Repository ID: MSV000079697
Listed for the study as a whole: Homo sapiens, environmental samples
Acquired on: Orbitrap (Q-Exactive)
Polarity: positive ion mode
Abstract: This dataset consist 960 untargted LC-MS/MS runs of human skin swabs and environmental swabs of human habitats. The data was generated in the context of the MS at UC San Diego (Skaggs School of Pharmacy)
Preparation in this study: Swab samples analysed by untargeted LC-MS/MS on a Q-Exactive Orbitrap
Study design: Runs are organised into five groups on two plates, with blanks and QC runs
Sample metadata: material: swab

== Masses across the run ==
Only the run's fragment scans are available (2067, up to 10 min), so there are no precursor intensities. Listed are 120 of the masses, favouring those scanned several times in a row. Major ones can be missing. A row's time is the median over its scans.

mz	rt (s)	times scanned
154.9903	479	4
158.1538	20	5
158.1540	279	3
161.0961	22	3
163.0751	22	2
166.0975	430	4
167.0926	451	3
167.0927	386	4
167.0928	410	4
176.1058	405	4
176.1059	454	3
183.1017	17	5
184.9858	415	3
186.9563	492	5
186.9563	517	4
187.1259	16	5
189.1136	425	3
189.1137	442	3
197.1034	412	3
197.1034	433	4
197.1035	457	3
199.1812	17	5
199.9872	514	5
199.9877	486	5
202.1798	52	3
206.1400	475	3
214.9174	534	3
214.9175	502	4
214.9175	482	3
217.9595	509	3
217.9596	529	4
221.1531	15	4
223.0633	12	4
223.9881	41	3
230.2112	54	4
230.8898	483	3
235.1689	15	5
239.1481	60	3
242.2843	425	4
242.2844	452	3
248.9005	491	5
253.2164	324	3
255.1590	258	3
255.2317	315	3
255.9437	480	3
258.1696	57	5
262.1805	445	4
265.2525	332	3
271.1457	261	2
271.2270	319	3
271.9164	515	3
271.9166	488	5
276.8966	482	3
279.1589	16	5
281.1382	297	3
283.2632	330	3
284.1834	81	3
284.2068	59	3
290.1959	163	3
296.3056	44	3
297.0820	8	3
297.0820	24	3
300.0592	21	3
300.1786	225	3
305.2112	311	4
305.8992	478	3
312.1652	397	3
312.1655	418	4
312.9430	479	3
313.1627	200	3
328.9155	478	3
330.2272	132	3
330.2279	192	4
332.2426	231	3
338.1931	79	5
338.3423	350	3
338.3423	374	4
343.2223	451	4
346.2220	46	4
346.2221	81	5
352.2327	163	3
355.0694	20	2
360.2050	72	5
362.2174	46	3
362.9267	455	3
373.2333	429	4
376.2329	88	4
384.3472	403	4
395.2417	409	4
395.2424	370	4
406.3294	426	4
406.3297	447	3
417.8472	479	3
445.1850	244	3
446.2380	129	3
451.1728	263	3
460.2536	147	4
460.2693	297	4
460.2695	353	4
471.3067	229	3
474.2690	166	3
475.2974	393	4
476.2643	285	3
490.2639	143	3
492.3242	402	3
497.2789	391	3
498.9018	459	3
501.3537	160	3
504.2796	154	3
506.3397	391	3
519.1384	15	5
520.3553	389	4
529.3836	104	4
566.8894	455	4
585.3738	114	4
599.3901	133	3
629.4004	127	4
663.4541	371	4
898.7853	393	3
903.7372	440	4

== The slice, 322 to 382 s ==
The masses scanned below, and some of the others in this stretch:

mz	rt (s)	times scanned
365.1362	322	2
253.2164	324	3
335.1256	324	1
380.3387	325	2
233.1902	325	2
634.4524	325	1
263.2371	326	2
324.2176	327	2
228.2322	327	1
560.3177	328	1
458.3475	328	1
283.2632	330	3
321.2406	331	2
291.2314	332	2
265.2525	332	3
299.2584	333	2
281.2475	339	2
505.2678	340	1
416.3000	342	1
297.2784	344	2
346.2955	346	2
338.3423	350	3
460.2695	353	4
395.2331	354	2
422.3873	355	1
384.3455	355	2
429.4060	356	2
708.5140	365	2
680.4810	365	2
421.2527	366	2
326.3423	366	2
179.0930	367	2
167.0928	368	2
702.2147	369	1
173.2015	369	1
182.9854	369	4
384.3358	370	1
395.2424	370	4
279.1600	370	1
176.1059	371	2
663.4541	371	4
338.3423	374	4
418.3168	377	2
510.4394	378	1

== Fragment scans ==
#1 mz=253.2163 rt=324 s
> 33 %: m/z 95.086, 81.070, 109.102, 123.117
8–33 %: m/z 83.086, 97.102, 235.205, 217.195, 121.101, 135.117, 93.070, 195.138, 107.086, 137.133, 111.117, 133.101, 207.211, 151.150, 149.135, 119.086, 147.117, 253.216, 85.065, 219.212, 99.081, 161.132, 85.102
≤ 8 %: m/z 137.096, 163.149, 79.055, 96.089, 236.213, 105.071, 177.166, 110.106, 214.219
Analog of FA 20:2; mass difference -56.0626, -C4H8. (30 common, 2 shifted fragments) That gives C16H28O2 ([M+H]+). Reads as C4H8 fewer (shorter chain). The formula is firmer than the structure.
Peaks:
79.055 = C6H7+
81.070 = C6H9+
83.086 = C6H11+
85.065 = C5H9O+
85.102 = C6H13+
93.070 = C7H9+
95.086 = C7H11+
97.102 = C7H13+
99.081 = C6H11O+
107.086 = C8H11+
109.102 = C8H13+
111.117 = C8H15+
119.086 = C9H11+
121.101 = C9H13+
133.101 = C10H13+
135.117 = C10H15+
137.096 = C9H13O+
137.133 = C10H17+
163.149 = C12H19+
217.195 = C16H25+
235.205 = C16H27O+
253.216 = C16H29O2+ (precursor)

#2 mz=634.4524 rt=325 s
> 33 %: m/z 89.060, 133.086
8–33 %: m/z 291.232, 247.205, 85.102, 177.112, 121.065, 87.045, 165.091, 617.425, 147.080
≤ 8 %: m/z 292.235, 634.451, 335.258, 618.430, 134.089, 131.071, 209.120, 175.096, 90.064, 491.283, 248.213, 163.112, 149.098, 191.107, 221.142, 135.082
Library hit: Nonoxynol-9; C33H60O10; [M+NH4]+; C(CCCCC)CCCc1ccc(OCCOCCOCCOCCOCCOCCOCCOCCOCCO)cc1.
Peaks:
85.102 = C6H13+ from *CCCCCC
87.045 = C4H7O2+
89.060 = C4H9O2+ from *CCOCCO
121.065 = C8H9O+
131.071 = C6H11O3+
133.086 = C6H13O3+ from *CCOCCOCCO
147.080 = C10H11O+
163.112 = C11H15O+
165.091 = C10H13O2+
175.096 = C8H15O4+
177.112 = C8H17O4+ from *CCOCCOCCOCCO
191.107 = C12H15O2+
247.205 = C17H27O+ from *CCOc1ccc(CCCCCCCCC)cc1
291.232 = C19H31O2+ from *CCOCCOc1ccc(CCCCCCCCC)cc1
335.258 = C21H35O3+ from *CCOCCOCCOc1ccc(CCCCCCCCC)cc1
617.425 = C33H61O10+
634.451 = C33H64NO10+ (precursor)

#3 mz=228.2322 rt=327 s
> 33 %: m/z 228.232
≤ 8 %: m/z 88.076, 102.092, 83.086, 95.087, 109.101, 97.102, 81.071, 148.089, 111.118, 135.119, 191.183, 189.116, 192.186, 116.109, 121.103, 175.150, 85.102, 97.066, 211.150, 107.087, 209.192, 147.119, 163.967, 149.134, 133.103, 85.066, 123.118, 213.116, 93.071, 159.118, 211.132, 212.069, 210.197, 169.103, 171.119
Ion C14H30NO+, likely [M+H]+ of C14H29NO; structure open.
Structure candidates for C14H29NO [M+H]+, most likely first:
22% Tetradecanamide, CCCCCCCCCCCCCC(N)=O
78% not listed
Peaks:
81.071 = C6H9+
83.086 = C6H11+
85.066 = C5H9O+
85.102 = C6H13+
88.076 = C4H10NO+
97.066 = C6H9O+
97.102 = C7H13+
102.092 = C5H12NO+
107.087 = C8H11+
109.101 = C8H13+
228.232 = C14H30NO+ (precursor)

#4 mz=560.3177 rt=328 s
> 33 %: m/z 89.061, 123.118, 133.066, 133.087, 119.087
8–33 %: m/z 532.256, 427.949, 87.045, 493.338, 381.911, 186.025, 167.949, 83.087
Low-mass fragments fit 133.087 C6H13O3+, 119.087 C9H11+, 83.087 C6H11+.

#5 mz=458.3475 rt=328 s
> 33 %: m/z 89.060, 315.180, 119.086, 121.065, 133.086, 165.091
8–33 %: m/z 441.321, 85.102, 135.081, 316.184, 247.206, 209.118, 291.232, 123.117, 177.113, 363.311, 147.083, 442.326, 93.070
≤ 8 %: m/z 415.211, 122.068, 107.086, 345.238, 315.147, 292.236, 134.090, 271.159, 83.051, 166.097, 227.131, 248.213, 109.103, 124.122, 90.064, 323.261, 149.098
The ion is C25H48NO6+. Likely class: Benzene and substituted derivatives.
Peaks:
85.102 = C6H13+
93.070 = C7H9+
107.086 = C8H11+
119.086 = C9H11+
121.065 = C8H9O+
135.081 = C9H11O+
165.091 = C10H13O2+
209.118 = C12H17O3+
247.206 = C17H27O+
315.180 = C16H27O6+
363.311 = C20H43O5+
441.321 = C25H45O6+

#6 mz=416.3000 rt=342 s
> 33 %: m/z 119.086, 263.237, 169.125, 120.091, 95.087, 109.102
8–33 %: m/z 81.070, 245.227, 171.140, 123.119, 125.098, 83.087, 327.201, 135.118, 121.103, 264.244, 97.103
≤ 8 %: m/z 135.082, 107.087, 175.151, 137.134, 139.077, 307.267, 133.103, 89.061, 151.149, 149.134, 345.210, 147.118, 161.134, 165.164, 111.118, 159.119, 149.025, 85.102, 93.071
Best ion formula, uncertain: C22H42NO6+.

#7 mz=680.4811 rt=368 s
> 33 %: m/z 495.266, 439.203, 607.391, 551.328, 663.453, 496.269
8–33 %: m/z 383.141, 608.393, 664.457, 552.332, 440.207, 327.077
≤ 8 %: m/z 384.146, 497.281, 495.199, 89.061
[M+NH4]+ of C42H63O4P, probably Tris(2,4-di-tert-butylphenyl)phosphate, CC(C)(C)c1ccc(OP(=O)(Oc2ccc(C(C)(C)C)cc2C(C)(C)C)Oc2ccc(C(C)(C)C)cc2C(C)(C)C)c(C(C)(C)C)c1.
Structure candidates for C42H63O4P [M+NH4]+, most likely first:
86% Tris(2,4-di-tert-butylphenyl)phosphate, CC(C)(C)c1ccc(OP(=O)(Oc2ccc(C(C)(C)C)cc2C(C)(C)C)Oc2ccc(C(C)(C)C)cc2C(C)(C)C)c(C(C)(C)C)c1
14% not listed
Peaks:
327.077 = C18H16O4P+
383.141 = C22H24O4P+
439.203 = C26H32O4P+
495.266 = C30H40O4P+
497.281 = C30H42O4P+
551.328 = C34H48O4P+
607.391 = C38H56O4P+
663.453 = C42H64O4P+

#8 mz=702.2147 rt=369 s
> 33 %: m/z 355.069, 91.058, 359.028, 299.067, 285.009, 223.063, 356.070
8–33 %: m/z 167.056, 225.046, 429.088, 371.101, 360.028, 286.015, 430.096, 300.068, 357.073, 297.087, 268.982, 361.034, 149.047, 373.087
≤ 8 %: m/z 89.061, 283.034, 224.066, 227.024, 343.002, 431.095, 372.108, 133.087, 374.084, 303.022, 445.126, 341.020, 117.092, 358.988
Likely siloxane background ion.

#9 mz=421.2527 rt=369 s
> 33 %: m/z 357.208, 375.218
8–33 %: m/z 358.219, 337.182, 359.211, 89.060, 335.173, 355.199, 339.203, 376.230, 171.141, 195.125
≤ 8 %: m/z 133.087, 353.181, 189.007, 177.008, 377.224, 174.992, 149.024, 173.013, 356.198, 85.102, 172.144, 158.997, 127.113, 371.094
Low-mass fragments fit 133.087 C6H13O3+, 89.060 C4H9O2+.

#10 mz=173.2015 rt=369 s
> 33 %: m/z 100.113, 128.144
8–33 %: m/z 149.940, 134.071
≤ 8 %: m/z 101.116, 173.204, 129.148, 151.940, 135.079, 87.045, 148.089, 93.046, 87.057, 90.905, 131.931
Best ion formula, uncertain: C10H25N2+. This spectrum alone may not be enough to confirm it.
Peaks:
100.113 = C6H14N+
128.144 = C8H18N+
173.204 = C10H25N2+ (precursor)

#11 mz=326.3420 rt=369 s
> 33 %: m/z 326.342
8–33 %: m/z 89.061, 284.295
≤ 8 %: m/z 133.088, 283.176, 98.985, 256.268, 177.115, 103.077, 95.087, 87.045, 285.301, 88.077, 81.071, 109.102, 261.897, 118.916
The ion is C21H44NO+. A better scan would help confirm this.

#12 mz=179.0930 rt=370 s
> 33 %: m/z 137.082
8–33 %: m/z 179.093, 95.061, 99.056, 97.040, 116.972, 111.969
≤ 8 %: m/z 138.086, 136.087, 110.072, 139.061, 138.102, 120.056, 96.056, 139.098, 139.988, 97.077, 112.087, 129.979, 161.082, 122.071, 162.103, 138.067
Ion C8H11N4O+, likely [M+H]+ of C8H10N4O; structure open.
Peaks:
95.061 = C5H7N2+
96.056 = C4H6N3+
97.040 = C4H5N2O+
97.077 = C5H9N2+
99.056 = C4H7N2O+
110.072 = C5H8N3+
120.056 = C6H6N3+
136.087 = C7H10N3+
137.082 = C6H9N4+
139.061 = C5H7N4O+
179.093 = C8H11N4O+ (precursor)

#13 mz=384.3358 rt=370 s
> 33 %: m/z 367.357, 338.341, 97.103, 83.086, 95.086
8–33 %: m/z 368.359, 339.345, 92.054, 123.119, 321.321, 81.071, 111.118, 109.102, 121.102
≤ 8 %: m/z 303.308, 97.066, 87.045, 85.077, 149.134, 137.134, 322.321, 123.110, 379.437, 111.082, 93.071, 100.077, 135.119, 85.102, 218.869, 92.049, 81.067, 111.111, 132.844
Low-mass fragments fit 121.102 C9H13+, 111.082 C7H11O+, 109.102 C8H13+, 95.086 C7H11+, 85.102 C6H13+, 85.077 C4H9N2+, 83.086 C6H11+.

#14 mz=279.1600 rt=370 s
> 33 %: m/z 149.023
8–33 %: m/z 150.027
[M+H]+ of C16H22O4; a weak lead is Dibutyl phthalate, CCCCOC(=O)c1ccccc1C(=O)OCCCC or something close to it.
Peaks:
149.023 = C8H5O3+

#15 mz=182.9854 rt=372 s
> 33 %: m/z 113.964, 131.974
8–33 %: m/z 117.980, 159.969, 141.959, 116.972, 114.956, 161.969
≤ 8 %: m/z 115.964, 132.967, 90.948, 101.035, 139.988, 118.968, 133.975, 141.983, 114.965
Likely inorganic or metal-containing ion.

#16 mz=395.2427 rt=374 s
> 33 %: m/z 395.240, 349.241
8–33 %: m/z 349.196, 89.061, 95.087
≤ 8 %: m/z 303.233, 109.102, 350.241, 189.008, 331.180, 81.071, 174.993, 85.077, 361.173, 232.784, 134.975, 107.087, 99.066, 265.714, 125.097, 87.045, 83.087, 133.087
Low-mass fragments fit 125.097 C8H13O+, 109.102 C8H13+, 107.087 C8H11+, 99.066 C3H7N4+, 85.077 C4H9N2+, 83.087 C6H11+, 81.071 C6H9+. Ranked ion formulas (unconfirmed): C15H35N6O4S+ 0.11.

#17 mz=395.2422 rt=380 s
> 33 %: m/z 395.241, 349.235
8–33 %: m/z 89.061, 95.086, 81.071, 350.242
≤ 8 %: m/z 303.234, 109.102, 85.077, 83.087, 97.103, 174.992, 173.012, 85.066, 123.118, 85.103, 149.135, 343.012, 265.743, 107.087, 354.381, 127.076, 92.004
Low-mass fragments fit 127.076 C7H11O2+, 95.086 C7H11+, 85.077 C4H9N2+, 85.066 C5H9O+, 83.087 C6H11+.

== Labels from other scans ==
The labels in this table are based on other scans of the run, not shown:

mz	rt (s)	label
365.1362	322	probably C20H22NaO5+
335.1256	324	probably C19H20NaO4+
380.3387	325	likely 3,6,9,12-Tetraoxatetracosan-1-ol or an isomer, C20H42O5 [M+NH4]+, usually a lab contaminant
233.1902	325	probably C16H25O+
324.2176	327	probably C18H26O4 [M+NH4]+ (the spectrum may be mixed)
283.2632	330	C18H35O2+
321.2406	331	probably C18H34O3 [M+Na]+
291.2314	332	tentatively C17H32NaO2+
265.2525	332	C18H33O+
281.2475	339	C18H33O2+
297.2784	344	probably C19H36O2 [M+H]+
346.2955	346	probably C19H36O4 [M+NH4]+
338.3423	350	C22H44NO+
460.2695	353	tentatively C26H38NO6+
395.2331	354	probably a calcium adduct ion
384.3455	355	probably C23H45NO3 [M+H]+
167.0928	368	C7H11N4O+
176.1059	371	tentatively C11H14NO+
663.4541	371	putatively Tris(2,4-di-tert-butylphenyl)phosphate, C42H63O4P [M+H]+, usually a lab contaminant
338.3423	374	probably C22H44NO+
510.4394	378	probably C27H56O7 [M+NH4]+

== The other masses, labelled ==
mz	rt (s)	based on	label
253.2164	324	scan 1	probably C16H28O2 [M+H]+
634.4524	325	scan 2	putatively Nonoxynol-9, C33H60O10 [M+NH4]+, usually a lab contaminant
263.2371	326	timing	probably [M+H-2H2O]+ of the molecule that gives 321.2406 (C18H34O3)
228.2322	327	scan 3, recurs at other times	probably C14H29NO [M+H]+ (perhaps background, or a peak's tail)
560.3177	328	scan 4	no label
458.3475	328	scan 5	C25H48NO6+, in a PEG-type series, so probably a contaminant
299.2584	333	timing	probably [M+H]+ of the molecule that gives 321.2406 (C18H34O3)
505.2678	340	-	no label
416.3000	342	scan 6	tentatively C22H42NO6+
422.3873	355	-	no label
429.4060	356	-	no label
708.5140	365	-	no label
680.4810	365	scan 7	likely Tris(2,4-di-tert-butylphenyl)phosphate, C42H63O4P [M+NH4]+, usually a lab contaminant
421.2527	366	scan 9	no label
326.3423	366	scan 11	probably C21H44NO+
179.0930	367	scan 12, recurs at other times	probably C8H10N4O [M+H]+ (perhaps background, or a peak's tail)
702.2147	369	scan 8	probably a siloxane background ion
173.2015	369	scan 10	tentatively C10H25N2+
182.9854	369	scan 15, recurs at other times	probably an inorganic or metal-containing ion (perhaps background, or a peak's tail)
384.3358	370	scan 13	no label
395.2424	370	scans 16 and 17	no label
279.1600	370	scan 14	tentatively Dibutyl phthalate or an isomer, C16H22O4 [M+H]+, usually a lab contaminant
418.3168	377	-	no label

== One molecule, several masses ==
- At 331 s, 3 masses probably come from one molecule, C18H34O3: 321.2406 [M+Na]+, 299.2584 [M+H]+ and 263.2371 [M+H-2H2O]+.